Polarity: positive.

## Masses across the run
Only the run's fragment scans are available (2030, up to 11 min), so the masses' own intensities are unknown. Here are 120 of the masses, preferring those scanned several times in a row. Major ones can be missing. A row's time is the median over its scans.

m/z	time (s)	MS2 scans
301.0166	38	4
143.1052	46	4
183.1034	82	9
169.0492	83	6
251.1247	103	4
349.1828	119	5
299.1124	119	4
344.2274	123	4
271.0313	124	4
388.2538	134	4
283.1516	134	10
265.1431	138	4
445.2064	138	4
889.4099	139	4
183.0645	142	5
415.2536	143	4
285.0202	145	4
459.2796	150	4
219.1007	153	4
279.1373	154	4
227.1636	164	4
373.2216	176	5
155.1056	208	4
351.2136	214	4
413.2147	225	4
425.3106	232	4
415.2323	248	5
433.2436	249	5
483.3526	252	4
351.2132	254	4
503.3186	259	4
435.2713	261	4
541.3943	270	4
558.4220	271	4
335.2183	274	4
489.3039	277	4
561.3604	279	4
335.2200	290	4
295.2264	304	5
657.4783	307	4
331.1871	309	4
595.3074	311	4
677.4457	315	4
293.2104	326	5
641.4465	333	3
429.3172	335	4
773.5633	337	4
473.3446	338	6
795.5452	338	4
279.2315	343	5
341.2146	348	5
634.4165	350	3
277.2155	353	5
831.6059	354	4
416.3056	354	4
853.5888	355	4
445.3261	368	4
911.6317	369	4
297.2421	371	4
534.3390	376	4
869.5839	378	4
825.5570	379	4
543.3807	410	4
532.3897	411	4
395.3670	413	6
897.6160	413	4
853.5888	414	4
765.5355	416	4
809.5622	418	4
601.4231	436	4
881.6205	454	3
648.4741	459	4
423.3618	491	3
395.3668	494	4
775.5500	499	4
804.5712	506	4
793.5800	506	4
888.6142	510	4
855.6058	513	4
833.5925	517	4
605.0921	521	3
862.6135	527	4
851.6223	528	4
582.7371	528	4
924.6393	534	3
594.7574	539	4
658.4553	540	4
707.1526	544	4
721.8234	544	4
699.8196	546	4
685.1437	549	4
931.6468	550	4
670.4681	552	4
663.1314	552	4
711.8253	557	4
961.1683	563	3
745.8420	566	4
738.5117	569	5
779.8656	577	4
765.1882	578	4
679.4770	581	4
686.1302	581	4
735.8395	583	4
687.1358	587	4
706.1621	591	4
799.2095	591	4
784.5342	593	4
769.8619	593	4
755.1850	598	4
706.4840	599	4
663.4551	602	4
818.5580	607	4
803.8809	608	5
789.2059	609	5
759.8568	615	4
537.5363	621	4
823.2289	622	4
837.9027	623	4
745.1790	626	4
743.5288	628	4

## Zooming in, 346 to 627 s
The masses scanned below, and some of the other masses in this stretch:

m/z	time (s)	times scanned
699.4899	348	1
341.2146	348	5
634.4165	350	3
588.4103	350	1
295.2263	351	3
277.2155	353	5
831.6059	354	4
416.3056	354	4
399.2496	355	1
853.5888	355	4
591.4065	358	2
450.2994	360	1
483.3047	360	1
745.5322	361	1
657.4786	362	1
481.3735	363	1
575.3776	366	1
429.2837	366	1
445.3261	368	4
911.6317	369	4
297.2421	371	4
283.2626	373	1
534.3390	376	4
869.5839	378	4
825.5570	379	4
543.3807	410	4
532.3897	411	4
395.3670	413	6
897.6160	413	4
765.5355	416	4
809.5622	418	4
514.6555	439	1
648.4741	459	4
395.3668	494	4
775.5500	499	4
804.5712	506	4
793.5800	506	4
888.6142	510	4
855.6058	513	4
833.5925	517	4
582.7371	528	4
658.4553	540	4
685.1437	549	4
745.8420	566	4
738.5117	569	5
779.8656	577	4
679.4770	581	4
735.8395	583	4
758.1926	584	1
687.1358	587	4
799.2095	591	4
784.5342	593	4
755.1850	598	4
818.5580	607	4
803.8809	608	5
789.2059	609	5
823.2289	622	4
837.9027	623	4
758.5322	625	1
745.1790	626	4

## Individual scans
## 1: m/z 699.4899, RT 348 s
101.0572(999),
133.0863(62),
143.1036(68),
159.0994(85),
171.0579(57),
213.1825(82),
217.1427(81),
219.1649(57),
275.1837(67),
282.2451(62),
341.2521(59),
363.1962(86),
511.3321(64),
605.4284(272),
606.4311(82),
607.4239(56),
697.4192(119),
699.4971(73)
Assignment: Tentative composition C35H71O13+. This scan alone may not settle the call. Much of the strong signal is not assigned to this ion.

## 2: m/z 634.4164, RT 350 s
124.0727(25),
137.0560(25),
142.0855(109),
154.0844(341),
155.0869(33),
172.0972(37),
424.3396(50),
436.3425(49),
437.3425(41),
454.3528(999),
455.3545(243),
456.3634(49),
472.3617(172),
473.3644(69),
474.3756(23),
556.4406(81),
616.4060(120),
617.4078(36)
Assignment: Neutral losses: C6H10O5 to 472.3617, C6H12O6 to 454.3528. Low-mass fragments fit 142.0855 C7H12NO2+.

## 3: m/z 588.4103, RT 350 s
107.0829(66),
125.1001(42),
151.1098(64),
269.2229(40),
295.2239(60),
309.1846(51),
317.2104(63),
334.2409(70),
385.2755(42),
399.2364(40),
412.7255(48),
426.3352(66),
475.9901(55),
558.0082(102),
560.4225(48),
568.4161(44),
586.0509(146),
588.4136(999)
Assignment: Unassigned.

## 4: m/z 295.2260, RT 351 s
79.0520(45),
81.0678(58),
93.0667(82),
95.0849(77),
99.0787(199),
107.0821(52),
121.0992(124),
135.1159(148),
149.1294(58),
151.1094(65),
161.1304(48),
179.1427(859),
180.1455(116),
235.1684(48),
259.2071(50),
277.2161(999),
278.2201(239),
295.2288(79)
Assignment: Ion formula C18H31O3+; adduct and structure open. This scan alone may not settle the call.

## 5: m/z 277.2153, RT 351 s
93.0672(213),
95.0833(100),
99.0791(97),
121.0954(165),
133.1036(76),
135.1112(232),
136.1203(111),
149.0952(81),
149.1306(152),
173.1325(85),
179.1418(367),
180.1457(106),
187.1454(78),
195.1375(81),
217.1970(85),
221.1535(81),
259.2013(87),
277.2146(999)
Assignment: Ion formula C18H29O2+; adduct and structure open.

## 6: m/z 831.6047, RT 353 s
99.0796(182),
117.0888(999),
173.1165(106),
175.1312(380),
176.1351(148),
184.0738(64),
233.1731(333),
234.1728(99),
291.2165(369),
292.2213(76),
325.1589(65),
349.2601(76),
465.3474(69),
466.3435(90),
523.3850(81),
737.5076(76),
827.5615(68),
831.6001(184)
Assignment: Tentative composition C42H87O15+. This scan alone may not settle the call.

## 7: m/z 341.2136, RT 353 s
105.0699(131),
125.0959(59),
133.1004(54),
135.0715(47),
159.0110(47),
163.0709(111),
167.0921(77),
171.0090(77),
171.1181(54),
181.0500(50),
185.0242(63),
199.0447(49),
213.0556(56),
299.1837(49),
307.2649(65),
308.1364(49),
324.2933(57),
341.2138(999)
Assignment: Low-mass fragments fit 133.1004 C10H13+, 125.0959 C8H13O+, 105.0699 C8H9+.

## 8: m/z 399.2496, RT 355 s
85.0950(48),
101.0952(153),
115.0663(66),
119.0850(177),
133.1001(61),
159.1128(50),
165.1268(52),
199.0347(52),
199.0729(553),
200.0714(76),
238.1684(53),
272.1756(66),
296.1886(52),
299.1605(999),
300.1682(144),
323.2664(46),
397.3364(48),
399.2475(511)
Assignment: Tentatively Tri(butoxyethyl)phosphate, CCCCOCCOP(=O)(OCCOCCCC)OCCOCCCC (C18H39O7P, [M+H]+). Estimated probability 0.58. Likely class: Organic phosphoric acids and derivatives.
Fragment ions: 101.0952 = C6H13O+; 119.0850 = C9H11+; 133.1001 = C10H13+; 165.1268 = C11H17O+; 199.0347 = C5H12O6P+; 299.1605 = C12H28O6P+ loss of C6H12O; 399.2475 = C18H40O7P+ (precursor)
Possible structures for C18H39O7P [M+H]+ (probability): Tri(butoxyethyl)phosphate, CCCCOCCOP(=O)(OCCOCCCC)OCCOCCCC, p=0.71; tris[1-(2-methylpropoxy)ethyl] phosphate, CC(C)COC(C)OP(=O)(OC(C)OCC(C)C)OC(C)OCC(C)C, p=0.06; not listed, p=0.23

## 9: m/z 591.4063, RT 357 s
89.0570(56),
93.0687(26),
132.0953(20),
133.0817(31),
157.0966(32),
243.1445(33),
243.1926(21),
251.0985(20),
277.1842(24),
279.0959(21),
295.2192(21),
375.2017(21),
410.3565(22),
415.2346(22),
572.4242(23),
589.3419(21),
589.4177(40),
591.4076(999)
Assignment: Tentative composition C29H60NaO10+. This ion alone may not settle the call.

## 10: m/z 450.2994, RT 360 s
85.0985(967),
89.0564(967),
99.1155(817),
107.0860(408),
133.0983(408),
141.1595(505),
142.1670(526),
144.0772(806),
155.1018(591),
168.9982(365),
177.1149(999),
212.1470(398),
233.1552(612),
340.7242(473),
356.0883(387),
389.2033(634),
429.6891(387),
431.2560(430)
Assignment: Tentative composition C29H40NO3+. Much of the strong signal is not assigned to this ion.

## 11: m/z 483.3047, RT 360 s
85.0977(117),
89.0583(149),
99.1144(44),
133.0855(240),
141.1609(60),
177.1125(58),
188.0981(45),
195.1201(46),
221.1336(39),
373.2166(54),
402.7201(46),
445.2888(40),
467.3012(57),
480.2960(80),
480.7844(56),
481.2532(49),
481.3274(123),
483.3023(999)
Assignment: Low-mass fragments fit 133.0855 C6H13O3+, 89.0583 C4H9O2+. Often a marker: 133.0855 (polyethylene glycol unit), 89.0583 (polyethylene glycol unit); isomers are possible.

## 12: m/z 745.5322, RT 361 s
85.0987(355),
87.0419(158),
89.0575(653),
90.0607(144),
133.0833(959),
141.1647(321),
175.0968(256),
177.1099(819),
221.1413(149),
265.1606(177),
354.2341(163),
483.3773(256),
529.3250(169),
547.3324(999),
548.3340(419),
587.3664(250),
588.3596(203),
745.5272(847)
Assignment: Tentative composition C37H77O14+. This ion alone may not settle the call. Much of the strong signal is not assigned to this ion.

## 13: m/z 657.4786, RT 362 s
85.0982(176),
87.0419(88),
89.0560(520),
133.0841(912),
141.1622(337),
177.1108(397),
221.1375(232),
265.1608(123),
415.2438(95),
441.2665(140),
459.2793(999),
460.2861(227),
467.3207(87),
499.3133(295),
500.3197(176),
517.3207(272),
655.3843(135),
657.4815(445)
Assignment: Tentative composition C33H69O12+. This ion alone may not settle the call.

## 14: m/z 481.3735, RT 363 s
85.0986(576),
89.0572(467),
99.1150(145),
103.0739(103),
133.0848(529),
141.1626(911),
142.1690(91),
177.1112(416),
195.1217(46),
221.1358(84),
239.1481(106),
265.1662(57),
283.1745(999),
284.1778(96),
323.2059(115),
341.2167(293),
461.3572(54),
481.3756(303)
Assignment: Tentative composition C25H53O8+. Estimated probability 0.65.
Fragment ions: 103.0739 = C5H11O2+; 133.0848 = C6H13O3+; 141.1626 = C10H21+; 177.1112 = C8H17O4+; 195.1217 = C8H19O5+; 221.1358 = C10H21O5+; 239.1481 = C10H23O6+; 283.1745 = C12H27O7+ loss of C13H26O; 323.2059 = C15H31O7+ loss of C10H22O; 481.3756 = C25H53O8+ (precursor)
Possible structures for C25H52O8 [M+H]+ (probability): CCCCCCCCCCOCC(C)OCCOCCOCCOCCOCCOCCO, p=0.14; not listed, p=0.86

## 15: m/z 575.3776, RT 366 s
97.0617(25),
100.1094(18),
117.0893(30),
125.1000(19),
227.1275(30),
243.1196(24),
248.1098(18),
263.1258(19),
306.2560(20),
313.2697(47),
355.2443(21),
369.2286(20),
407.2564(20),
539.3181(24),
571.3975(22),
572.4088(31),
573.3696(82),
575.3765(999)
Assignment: Tentative composition C28H56NaO10+. This scan alone may not settle the call.

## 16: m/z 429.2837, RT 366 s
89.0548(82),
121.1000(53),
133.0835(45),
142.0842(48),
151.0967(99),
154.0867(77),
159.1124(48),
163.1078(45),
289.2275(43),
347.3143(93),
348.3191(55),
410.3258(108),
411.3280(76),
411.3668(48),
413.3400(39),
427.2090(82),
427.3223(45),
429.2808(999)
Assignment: Low-mass fragments fit 121.1000 C9H13+.

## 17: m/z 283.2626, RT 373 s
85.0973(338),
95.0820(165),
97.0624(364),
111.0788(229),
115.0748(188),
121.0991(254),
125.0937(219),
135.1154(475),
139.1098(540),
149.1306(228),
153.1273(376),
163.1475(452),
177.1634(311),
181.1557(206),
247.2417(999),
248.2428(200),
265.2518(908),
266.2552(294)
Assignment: Ion formula C18H35O2+; adduct and structure open. This scan alone may not settle the call.

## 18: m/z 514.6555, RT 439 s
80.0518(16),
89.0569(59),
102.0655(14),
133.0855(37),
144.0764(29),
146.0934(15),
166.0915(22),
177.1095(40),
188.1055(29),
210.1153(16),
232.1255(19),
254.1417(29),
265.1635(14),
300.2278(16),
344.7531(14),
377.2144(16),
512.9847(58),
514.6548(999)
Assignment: Low-mass fragments fit 133.0855 C6H13O3+, 102.0655 C3H8N3O+. Often a marker: 133.0855 (polyethylene glycol unit); isomers are possible.

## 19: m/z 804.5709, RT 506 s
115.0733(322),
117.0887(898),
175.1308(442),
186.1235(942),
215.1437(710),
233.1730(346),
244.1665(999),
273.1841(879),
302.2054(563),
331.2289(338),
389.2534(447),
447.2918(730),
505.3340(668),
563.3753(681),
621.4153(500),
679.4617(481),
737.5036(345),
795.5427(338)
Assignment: Unknown.

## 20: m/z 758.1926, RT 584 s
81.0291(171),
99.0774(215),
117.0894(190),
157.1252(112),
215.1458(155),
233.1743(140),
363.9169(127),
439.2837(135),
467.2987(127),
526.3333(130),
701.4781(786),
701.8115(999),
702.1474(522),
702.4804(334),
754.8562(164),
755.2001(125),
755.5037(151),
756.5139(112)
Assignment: No annotation.

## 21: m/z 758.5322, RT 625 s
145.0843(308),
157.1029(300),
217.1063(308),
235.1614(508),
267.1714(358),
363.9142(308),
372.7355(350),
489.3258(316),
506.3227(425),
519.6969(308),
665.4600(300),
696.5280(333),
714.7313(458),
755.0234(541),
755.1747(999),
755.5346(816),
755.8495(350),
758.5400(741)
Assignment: Tentative composition C41H77NO9P+.

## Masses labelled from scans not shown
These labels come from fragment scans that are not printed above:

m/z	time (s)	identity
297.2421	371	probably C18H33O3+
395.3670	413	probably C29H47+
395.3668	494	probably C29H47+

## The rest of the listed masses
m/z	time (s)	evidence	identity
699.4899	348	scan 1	tentatively C35H71O13+ (the spectrum may be mixed)
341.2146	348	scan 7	unknown
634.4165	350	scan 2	unknown
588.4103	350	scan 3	unknown
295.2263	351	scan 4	probably C18H31O3+
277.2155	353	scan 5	probably C18H29O2+
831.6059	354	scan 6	tentatively C42H87O15+
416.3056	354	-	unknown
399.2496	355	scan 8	tentatively Tri(butoxyethyl)phosphate, C18H39O7P [M+H]+, usually a lab contaminant
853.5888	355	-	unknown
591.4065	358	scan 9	tentatively C29H60NaO10+
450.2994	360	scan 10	tentatively C29H40NO3+ (the spectrum may be mixed)
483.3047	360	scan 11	unknown
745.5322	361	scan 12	tentatively C37H77O14+ (the spectrum may be mixed)
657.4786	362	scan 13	tentatively C33H69O12+
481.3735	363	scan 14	tentatively C25H53O8+
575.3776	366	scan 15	tentatively C28H56NaO10+
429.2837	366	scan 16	unknown
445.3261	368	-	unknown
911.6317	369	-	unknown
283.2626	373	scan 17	probably C18H35O2+
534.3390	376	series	likely a PEG-type polymer or detergent, in a series 44.026 Da apart in neutral mass
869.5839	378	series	likely a PEG-type polymer or detergent, in a series 44.026 Da apart in neutral mass
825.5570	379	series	likely a PEG-type polymer or detergent, in a series 44.026 Da apart in neutral mass
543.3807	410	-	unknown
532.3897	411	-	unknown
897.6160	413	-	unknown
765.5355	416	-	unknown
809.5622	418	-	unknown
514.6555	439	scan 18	unknown
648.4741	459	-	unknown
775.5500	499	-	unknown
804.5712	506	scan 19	unknown
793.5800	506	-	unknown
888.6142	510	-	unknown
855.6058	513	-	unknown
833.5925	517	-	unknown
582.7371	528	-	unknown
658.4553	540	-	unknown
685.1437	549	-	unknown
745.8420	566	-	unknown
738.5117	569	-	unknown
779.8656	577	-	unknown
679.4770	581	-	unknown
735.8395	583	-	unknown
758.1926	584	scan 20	unknown
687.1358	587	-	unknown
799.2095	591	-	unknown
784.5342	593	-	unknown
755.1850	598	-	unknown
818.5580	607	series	likely a PEG-type polymer or detergent, in a series 44.026 Da apart in neutral mass
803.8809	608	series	likely a PEG-type polymer or detergent, in a series 44.026 Da apart in neutral mass
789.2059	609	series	likely a PEG-type polymer or detergent, in a series 44.026 Da apart in neutral mass
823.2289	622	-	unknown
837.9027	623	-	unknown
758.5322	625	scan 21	tentatively C41H77NO9P+
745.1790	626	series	likely a PEG-type polymer or detergent, in a series 44.026 Da apart in neutral mass